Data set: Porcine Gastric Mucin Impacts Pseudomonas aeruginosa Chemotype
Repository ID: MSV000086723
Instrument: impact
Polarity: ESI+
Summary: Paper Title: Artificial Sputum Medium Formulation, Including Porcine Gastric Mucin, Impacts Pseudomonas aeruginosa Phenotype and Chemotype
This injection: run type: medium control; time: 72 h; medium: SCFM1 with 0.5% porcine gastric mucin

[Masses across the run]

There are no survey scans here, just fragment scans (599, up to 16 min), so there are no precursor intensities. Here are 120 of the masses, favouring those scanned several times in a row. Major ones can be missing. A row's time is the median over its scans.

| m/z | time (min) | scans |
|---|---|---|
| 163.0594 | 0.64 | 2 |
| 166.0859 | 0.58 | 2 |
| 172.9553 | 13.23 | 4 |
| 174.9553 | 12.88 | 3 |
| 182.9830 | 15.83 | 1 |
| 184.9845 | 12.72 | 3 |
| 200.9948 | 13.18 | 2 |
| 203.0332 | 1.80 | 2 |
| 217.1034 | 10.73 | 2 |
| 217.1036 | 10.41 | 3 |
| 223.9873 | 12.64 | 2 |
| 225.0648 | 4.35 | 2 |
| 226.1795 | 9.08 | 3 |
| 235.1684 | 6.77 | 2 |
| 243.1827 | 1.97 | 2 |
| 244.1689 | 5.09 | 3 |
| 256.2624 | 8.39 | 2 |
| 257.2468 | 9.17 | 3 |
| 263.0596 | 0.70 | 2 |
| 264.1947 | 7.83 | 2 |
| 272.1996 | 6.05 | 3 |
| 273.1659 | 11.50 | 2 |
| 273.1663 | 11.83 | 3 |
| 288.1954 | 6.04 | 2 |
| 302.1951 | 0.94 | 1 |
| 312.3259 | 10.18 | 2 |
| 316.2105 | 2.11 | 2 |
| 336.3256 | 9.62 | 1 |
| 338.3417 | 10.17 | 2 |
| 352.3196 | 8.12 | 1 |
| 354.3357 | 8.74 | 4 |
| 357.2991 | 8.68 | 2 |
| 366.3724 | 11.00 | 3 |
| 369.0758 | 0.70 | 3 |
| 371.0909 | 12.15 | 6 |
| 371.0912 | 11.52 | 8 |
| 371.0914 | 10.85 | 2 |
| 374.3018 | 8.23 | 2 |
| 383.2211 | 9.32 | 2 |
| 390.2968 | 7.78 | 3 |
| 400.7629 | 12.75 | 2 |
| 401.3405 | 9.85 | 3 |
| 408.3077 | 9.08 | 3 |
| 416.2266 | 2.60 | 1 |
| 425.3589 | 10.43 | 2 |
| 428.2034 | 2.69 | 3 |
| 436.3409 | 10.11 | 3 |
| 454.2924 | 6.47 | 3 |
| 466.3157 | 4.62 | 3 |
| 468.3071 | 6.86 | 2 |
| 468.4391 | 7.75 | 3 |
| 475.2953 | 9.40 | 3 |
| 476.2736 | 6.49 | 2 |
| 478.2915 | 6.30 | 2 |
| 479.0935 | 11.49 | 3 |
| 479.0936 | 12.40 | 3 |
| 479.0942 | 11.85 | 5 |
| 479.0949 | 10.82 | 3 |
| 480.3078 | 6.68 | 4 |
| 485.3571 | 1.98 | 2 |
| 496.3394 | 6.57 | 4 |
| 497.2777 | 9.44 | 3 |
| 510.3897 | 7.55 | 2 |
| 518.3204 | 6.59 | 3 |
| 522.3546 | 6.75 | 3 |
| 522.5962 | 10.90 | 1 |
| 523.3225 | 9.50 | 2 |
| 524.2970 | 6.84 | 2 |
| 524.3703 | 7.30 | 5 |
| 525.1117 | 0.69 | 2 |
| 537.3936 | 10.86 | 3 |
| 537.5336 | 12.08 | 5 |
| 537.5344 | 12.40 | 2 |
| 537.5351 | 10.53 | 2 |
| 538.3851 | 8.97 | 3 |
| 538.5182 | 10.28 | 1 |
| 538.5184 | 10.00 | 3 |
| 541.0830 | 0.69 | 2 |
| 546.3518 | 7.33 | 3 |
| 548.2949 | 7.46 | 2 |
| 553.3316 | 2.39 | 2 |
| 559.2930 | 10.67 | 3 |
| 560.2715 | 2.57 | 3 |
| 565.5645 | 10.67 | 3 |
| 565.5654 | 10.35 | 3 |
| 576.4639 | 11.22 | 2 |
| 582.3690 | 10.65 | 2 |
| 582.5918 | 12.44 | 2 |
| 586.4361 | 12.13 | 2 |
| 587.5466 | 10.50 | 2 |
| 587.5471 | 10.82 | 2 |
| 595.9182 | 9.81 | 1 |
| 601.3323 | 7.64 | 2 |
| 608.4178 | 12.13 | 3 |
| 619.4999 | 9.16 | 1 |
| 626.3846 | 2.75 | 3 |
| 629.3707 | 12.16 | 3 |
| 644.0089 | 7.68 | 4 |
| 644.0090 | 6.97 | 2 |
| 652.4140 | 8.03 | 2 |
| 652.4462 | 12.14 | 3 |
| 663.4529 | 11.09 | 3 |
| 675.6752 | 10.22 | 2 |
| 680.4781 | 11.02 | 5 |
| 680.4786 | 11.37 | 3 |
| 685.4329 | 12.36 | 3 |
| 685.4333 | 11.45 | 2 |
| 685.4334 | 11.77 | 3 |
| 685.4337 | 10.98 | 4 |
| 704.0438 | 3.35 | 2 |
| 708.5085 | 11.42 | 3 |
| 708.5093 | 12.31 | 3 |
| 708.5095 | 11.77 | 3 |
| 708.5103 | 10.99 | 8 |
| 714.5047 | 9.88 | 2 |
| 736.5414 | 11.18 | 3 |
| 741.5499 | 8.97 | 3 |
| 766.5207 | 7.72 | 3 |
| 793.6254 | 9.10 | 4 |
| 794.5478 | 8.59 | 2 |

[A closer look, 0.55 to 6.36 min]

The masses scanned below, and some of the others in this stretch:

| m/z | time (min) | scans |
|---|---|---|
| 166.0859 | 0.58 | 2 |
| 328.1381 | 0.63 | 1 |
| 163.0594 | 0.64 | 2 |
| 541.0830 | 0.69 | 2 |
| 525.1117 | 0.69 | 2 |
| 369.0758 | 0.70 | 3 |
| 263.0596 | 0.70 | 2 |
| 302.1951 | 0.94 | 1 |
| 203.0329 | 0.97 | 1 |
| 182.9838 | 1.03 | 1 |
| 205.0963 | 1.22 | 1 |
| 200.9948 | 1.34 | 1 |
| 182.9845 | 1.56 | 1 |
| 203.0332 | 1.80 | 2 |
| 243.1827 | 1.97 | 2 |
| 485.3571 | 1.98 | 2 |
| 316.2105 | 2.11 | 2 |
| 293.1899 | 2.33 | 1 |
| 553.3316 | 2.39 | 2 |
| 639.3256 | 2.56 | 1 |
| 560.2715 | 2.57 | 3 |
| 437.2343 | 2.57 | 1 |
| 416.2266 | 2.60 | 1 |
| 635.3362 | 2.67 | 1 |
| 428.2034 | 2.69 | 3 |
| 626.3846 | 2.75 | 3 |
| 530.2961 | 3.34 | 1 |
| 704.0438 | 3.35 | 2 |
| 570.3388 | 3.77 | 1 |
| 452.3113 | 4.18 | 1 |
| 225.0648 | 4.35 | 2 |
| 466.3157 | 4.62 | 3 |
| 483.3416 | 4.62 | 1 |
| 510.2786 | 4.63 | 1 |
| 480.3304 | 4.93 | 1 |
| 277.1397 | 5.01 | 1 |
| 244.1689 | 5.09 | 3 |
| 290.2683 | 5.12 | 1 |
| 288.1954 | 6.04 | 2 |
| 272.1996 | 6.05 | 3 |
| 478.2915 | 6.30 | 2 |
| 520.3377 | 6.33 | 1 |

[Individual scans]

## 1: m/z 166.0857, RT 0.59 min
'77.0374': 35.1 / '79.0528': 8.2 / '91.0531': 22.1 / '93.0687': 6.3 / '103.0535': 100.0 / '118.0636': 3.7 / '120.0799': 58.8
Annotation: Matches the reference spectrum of Phenylalanine. Formula C9H11NO2, ion [M+H]+, structure NC(Cc1ccccc1)C(=O)O.
Annotated peaks: m/z 77.0374 C6H5+ phenyl; m/z 91.0531 C7H7+ benzyl/tropylium; m/z 93.0687 C7H9+; m/z 103.0535 C8H7+; m/z 118.0636 C8H8N+; m/z 120.0799 C8H10N+ phenylalanine immonium

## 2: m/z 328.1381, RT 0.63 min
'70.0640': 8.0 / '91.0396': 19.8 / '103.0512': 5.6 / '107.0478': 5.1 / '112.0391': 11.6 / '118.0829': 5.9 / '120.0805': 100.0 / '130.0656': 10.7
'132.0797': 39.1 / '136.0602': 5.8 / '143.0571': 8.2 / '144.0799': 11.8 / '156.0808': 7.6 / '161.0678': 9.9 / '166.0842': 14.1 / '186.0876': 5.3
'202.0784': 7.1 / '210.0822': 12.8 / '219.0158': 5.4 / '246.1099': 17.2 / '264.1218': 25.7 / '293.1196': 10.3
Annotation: Tentative composition C15H22NO7+. Estimated probability 0.80.
Annotated peaks: m/z 70.0640 C4H8N+; m/z 91.0396 C3H7O3+; m/z 107.0478 C7H7O+; m/z 112.0391 C5H6NO2+; m/z 120.0805 C8H10N+; m/z 132.0797 C9H10N+; m/z 136.0602 C4H10NO4+; m/z 144.0799 C10H10N+; m/z 156.0808 C11H10N+; m/z 246.1099 C14H16NO3+; m/z 264.1218 C14H18NO4+

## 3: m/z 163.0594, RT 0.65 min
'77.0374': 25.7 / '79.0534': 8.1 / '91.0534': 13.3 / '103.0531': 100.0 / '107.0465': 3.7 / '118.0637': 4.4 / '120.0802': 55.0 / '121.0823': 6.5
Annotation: No confident match or formula.

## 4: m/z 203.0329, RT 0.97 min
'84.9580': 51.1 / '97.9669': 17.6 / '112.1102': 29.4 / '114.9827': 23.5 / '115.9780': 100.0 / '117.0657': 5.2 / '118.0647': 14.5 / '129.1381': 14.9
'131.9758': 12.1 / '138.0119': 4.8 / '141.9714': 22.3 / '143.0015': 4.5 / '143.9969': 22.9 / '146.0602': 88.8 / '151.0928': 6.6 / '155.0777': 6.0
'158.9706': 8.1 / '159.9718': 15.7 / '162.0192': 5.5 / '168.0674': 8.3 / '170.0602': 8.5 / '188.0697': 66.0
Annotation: Likely calcium adduct ion: CaC6H10N3ONa+. Estimated probability 0.65.

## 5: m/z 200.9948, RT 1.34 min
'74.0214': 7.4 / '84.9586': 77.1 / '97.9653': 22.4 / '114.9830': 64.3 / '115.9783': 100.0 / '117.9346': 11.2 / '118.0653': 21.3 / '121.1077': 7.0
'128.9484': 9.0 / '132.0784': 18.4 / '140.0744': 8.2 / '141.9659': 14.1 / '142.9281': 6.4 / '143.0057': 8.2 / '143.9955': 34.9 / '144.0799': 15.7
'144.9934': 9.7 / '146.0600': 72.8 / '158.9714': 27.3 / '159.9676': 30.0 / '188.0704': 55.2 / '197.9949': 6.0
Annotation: Unassigned.

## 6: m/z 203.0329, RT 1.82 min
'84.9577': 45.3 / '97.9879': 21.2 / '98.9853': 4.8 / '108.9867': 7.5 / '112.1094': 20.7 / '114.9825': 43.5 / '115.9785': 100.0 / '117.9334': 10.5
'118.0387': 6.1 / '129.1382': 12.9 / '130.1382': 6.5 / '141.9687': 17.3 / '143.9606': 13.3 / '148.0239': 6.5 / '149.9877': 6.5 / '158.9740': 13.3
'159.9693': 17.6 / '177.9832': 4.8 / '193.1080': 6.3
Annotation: Reads as inorganic or metal-containing ion. Estimated probability 0.65.

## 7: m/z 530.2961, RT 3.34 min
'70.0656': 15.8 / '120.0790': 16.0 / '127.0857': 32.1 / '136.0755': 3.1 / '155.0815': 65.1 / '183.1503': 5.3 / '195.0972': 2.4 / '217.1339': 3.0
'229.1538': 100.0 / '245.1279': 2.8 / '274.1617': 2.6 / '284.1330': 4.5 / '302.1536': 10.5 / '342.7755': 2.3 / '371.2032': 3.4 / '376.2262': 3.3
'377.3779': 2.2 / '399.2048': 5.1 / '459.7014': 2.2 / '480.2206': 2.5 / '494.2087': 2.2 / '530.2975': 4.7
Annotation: Ion C27H40N5O6+, likely [M+H]+ of C27H39N5O6; structure open. Estimated probability 0.97.
Structure candidates for C27H39N5O6 [M+H]+, most likely first: 0.49 CCC(C)C(NC(=O)C1CCCN1C(=O)C(Cc1ccccc1)NC(=O)C1CCCN1C(=O)CN)C(=O)O; 0.21 CC(C)CC(NC(=O)C1CCCN1C(=O)C(Cc1ccccc1)NC(=O)C1CCCN1C(=O)CN)C(=O)O; 0.30 something else
Annotated peaks: m/z 70.0656 C4H8N+; m/z 127.0857 C6H11N2O+; m/z 155.0815 C7H11N2O2+; m/z 229.1538 C11H21N2O3+; m/z 284.1330 C11H18N5O4+; m/z 399.2048 C26H27N2O2+; m/z 530.2975 C27H40N5O6+ (precursor)

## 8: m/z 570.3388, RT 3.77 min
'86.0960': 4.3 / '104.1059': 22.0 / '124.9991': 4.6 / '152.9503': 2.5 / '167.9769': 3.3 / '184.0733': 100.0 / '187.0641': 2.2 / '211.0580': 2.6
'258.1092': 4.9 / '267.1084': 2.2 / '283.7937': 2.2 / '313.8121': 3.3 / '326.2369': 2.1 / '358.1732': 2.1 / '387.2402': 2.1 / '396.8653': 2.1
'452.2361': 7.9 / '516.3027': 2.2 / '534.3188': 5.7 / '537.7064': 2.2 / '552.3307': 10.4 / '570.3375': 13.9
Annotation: Tentatively the lipid LPC 18:1;O3 (C26H52NO10P, [M+H]+). Estimated probability 0.90.
Annotated peaks: m/z 86.0960 C5H12N+; m/z 104.1059 C5H14NO+; m/z 124.9991 C2H6O4P+; m/z 184.0733 C5H15NO4P+; m/z 258.1092 C8H21NO6P+; m/z 452.2361 C20H39NO8P+; m/z 534.3188 C26H49NO8P+; m/z 570.3375 C26H53NO10P+ (precursor)

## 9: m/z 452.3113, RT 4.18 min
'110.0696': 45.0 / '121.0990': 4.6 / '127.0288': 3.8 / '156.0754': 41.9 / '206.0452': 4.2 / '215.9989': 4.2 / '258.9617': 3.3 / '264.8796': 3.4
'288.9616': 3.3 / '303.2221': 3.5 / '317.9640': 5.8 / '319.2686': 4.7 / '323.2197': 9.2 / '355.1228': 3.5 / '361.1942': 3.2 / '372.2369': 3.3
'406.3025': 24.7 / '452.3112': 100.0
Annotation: Tentative composition C24H42N3O5+. This scan alone may not settle the call. Estimated probability 0.62.
Annotated peaks: m/z 156.0754 C6H10N3O2+; m/z 323.2197 C19H31O4+; m/z 406.3025 C23H40N3O3+; m/z 452.3112 C24H42N3O5+ (precursor)

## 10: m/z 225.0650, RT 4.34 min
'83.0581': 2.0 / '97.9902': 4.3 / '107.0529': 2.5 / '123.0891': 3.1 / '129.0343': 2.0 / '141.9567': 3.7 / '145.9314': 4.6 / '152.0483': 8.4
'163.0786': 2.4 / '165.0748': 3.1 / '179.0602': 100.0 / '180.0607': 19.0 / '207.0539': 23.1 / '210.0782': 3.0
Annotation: Likely phenazine-1-carboxylic acid, O=C(O)c1cccc2nc3ccccc3nc12 (C13H8N2O2, [M+H]+). This scan alone may not settle the call. Estimated probability 0.86.
Structure candidates for C13H8N2O2 [M+H]+, most likely first: 0.86 phenazine-1-carboxylic acid, O=C(O)c1cccc2nc3ccccc3nc12; 0.14 something else
Annotated peaks: m/z 152.0483 C11H6N+; m/z 179.0602 C12H7N2+; m/z 207.0539 C13H7N2O+

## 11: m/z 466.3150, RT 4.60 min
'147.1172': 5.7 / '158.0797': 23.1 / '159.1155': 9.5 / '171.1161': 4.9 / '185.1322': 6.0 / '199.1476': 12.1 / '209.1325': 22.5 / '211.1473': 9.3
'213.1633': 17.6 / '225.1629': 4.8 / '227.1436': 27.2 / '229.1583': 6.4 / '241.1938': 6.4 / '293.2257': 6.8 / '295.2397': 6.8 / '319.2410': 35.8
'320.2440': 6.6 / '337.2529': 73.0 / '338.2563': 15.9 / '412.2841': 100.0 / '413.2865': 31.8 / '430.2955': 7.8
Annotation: Level 3: C26H43NO6 | [M+H]+ | glycocholic acid or isomer | CC(CCC(=O)NCC(=O)O)C1CCC2C3C(O)CC4CC(O)CCC4(C)C3CC(O)C12C.
Annotated peaks: m/z 158.0797 C7H12NO3+; m/z 159.1155 C12H15+; m/z 171.1161 C13H15+; m/z 185.1322 C14H17+; m/z 199.1476 C15H19+; m/z 209.1325 C16H17+; m/z 211.1473 C16H19+; m/z 213.1633 C16H21+; m/z 225.1629 C17H21+; m/z 241.1938 C18H25+; m/z 319.2410 C24H31+; m/z 337.2529 C24H33O+; m/z 412.2841 C26H38NO3+; m/z 430.2955 C26H40NO4+

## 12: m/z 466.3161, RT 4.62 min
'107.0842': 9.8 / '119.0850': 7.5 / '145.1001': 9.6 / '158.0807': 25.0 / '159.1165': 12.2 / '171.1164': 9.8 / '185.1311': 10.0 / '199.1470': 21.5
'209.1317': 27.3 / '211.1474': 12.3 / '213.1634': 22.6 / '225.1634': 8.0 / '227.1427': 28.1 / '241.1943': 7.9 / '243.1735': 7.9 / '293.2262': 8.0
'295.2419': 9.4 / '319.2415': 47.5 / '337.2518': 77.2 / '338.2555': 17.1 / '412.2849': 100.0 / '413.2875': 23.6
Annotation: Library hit: glycocholic acid; C26H43NO6; [M+H]+; CC(CCC(=O)NCC(=O)O)C1CCC2C3C(O)CC4CC(O)CCC4(C)C3CC(O)C12C.
Annotated peaks: m/z 107.0842 C8H11+; m/z 119.0850 C9H11+; m/z 145.1001 C11H13+; m/z 158.0807 C7H12NO3+; m/z 159.1165 C12H15+; m/z 171.1164 C13H15+; m/z 185.1311 C14H17+; m/z 199.1470 C15H19+; m/z 209.1317 C16H17+; m/z 211.1474 C16H19+; m/z 213.1634 C16H21+; m/z 225.1634 C17H21+; m/z 227.1427 C16H19O+; m/z 241.1943 C18H25+; m/z 243.1735 C17H23O+; m/z 319.2415 C24H31+; m/z 337.2518 C24H33O+; m/z 412.2849 C26H38NO3+

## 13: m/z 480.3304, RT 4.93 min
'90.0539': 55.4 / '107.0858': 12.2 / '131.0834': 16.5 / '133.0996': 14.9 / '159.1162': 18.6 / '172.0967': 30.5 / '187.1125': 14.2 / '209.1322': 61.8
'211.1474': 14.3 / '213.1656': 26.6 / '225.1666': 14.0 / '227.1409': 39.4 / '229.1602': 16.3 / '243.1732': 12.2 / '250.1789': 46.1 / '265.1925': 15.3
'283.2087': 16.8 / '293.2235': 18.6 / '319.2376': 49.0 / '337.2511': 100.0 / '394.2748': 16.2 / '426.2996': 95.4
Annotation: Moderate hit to Ala-CA, C(=O)(CCC(C)C1CCC2C3C(O)CC4CC(O)CCC4(C)C3CC(O)C12C)NC(C)C(=O)O; C27H45NO6 as [M+H]+. The formula is firmer than the structure.
Annotated peaks: m/z 90.0539 C3H8NO2+; m/z 107.0858 C8H11+; m/z 133.0996 C10H13+; m/z 159.1162 C12H15+; m/z 172.0967 C8H14NO3+; m/z 209.1322 C16H17+; m/z 211.1474 C16H19+; m/z 227.1409 C16H19O+; m/z 243.1732 C17H23O+; m/z 337.2511 C24H33O+; m/z 426.2996 C27H40NO3+

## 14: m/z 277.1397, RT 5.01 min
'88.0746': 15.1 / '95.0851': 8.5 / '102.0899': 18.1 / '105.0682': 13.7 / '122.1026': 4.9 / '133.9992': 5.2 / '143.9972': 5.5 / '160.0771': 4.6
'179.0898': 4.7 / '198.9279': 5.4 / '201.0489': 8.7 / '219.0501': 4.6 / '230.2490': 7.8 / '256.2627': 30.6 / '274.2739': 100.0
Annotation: Fragments with one fitting formula: 95.0851 C7H11+, 88.0746 C4H10NO+.

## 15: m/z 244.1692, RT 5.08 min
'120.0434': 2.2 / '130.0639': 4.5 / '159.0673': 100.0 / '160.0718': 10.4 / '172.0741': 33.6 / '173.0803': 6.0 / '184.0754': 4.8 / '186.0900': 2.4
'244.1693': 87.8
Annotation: Best structure, with high confidence: HHQ, CCCCCCCc1cc(=O)c2ccccc2[nH]1 (C16H21NO, [M+H]+). Estimated probability 1.00.
Structure candidates for C16H21NO [M+H]+, most likely first: 1.00 HHQ, CCCCCCCc1cc(=O)c2ccccc2[nH]1; 0.00 something else
Annotated peaks: m/z 130.0639 C9H8N+; m/z 159.0673 C10H9NO+•; m/z 172.0741 C11H10NO+; m/z 244.1693 C16H22NO+ (precursor)

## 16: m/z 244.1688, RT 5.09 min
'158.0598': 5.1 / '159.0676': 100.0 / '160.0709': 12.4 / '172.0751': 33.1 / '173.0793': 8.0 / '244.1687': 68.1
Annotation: Best structure, with high confidence: HHQ, CCCCCCCc1cc(=O)c2ccccc2[nH]1 (C16H21NO, [M+H]+). Estimated probability 1.00.
Structure candidates for C16H21NO [M+H]+, most likely first: 1.00 HHQ, CCCCCCCc1cc(=O)c2ccccc2[nH]1; 0.00 something else
Annotated peaks: m/z 158.0598 C10H8NO+; m/z 159.0676 C10H9NO+•; m/z 172.0751 C11H10NO+; m/z 244.1687 C16H22NO+ (precursor)

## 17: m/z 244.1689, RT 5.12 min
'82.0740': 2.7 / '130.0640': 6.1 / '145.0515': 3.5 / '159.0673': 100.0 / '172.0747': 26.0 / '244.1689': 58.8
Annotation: Best structure, with high confidence: HHQ, CCCCCCCc1cc(=O)c2ccccc2[nH]1 (C16H21NO, [M+H]+). Estimated probability 0.98.
Structure candidates for C16H21NO [M+H]+, most likely first: 0.98 HHQ, CCCCCCCc1cc(=O)c2ccccc2[nH]1; 0.02 something else
Annotated peaks: m/z 130.0640 C9H8N+; m/z 159.0673 C10H9NO+•; m/z 172.0747 C11H10NO+; m/z 244.1689 C16H22NO+ (precursor)

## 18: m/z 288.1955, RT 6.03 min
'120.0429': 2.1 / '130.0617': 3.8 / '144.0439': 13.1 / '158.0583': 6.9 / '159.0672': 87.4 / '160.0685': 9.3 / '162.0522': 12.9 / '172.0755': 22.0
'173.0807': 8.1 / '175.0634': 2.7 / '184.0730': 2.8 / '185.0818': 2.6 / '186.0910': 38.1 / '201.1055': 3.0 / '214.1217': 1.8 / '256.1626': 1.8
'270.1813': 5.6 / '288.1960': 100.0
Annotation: The ion is C18H26NO2+. Estimated probability 1.00.
Annotated peaks: m/z 144.0439 C9H6NO+; m/z 158.0583 C10H8NO+; m/z 159.0672 C10H9NO+•; m/z 172.0755 C11H10NO+; m/z 186.0910 C12H12NO+; m/z 288.1960 C18H26NO2+ (precursor)

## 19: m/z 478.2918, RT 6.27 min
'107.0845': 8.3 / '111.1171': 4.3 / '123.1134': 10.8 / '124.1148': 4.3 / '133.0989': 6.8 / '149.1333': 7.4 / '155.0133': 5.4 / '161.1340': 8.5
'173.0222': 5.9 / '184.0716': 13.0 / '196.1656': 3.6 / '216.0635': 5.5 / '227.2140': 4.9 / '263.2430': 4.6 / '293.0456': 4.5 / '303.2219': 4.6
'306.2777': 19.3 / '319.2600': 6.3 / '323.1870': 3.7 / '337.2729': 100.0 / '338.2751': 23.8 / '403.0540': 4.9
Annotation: The ion is C23H45NO7P+. Estimated probability 0.99.
Annotated peaks: m/z 107.0845 C8H11+; m/z 111.1171 C8H15+; m/z 184.0716 C5H15NO4P+; m/z 306.2777 C20H36NO+; m/z 319.2600 C21H35O2+; m/z 337.2729 C21H37O3+

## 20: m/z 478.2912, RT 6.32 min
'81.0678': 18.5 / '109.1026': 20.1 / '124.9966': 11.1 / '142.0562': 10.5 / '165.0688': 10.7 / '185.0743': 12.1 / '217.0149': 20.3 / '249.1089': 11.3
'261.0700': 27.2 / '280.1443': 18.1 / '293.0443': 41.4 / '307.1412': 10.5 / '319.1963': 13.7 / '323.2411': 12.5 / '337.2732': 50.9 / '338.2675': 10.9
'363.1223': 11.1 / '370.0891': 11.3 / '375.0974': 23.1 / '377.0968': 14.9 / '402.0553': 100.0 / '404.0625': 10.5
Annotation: [M+H]+ of LPE 18:2, C23H44NO7P (rule-based lipid annotation).
Annotated peaks: m/z 165.0688 C13H9+; m/z 337.2732 C21H37O3+; m/z 338.2675 C20H36NO3+

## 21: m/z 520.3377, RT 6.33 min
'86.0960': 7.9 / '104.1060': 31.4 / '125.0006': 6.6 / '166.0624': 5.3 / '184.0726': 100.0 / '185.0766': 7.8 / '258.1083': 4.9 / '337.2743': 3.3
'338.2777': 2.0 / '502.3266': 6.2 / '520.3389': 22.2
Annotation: Lipid: LPC 18:2 (C26H50NO7P, [M+H]+).
Annotated peaks: m/z 86.0960 C5H12N+; m/z 104.1060 C5H14NO+; m/z 166.0624 C5H13NO3P+; m/z 184.0726 C5H15NO4P+; m/z 258.1083 C8H21NO6P+; m/z 502.3266 C26H49NO6P+; m/z 520.3389 C26H51NO7P+ (precursor)

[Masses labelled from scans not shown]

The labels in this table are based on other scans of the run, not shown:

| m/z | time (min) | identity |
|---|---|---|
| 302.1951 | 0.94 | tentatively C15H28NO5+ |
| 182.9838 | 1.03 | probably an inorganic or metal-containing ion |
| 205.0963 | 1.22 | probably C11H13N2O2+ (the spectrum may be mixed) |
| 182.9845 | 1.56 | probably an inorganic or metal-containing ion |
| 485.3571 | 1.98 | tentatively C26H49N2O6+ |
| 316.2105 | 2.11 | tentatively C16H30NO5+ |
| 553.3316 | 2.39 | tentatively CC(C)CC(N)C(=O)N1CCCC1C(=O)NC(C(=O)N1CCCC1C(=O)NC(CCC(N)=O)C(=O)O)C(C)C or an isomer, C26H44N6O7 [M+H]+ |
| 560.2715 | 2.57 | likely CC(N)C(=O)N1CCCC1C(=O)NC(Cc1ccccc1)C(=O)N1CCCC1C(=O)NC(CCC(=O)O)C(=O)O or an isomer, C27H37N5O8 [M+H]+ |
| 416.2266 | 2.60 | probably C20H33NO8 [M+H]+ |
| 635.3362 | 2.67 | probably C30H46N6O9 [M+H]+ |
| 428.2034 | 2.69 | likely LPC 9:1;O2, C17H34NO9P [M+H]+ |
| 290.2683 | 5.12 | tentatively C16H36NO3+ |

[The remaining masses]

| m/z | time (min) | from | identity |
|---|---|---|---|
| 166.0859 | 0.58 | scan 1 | putatively Phenylalanine, C9H11NO2 [M+H]+ |
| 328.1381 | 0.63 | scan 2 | tentatively C15H22NO7+ |
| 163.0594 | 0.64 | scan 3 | unknown |
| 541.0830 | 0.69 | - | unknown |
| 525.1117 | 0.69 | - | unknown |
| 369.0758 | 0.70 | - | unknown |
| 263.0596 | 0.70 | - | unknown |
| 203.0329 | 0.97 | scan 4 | probably a calcium adduct ion |
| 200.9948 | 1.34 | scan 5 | unknown |
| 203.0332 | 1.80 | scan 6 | probably an inorganic or metal-containing ion |
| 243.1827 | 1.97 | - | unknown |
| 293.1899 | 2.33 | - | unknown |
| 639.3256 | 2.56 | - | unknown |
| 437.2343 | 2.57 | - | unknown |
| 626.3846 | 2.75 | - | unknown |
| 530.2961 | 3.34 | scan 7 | probably C27H39N5O6 [M+H]+ |
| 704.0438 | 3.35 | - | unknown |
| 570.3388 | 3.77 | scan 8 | tentatively LPC 18:1;O3, C26H52NO10P [M+H]+ |
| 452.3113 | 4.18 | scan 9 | tentatively C24H42N3O5+ |
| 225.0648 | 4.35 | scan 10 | likely phenazine-1-carboxylic acid, C13H8N2O2 [M+H]+ |
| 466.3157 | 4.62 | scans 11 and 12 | putatively glycocholic acid, C26H43NO6 [M+H]+ |
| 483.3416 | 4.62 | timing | probably [M+NH4]+ of the molecule that gives 466.3157 (putatively glycocholic acid) |
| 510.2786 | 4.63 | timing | probably [M+2Na-H]+ of the molecule that gives 466.3157 (putatively glycocholic acid) |
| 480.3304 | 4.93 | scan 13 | tentatively Ala-CA or an isomer, C27H45NO6 [M+H]+ |
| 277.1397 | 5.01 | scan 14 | unknown |
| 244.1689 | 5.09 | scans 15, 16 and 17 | HHQ, C16H21NO [M+H]+ |
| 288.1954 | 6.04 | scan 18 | C18H26NO2+ |
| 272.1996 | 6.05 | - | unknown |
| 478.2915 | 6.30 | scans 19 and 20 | LPE 18:2, C23H44NO7P [M+H]+ |
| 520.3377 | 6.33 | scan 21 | LPC 18:2, C26H50NO7P [M+H]+ |

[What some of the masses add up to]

- At 4.62 min, 3 masses probably come from one molecule, putatively glycocholic acid (C26H43NO6): 466.3157 [M+H]+, 483.3416 [M+NH4]+ and 510.2786 [M+2Na-H]+.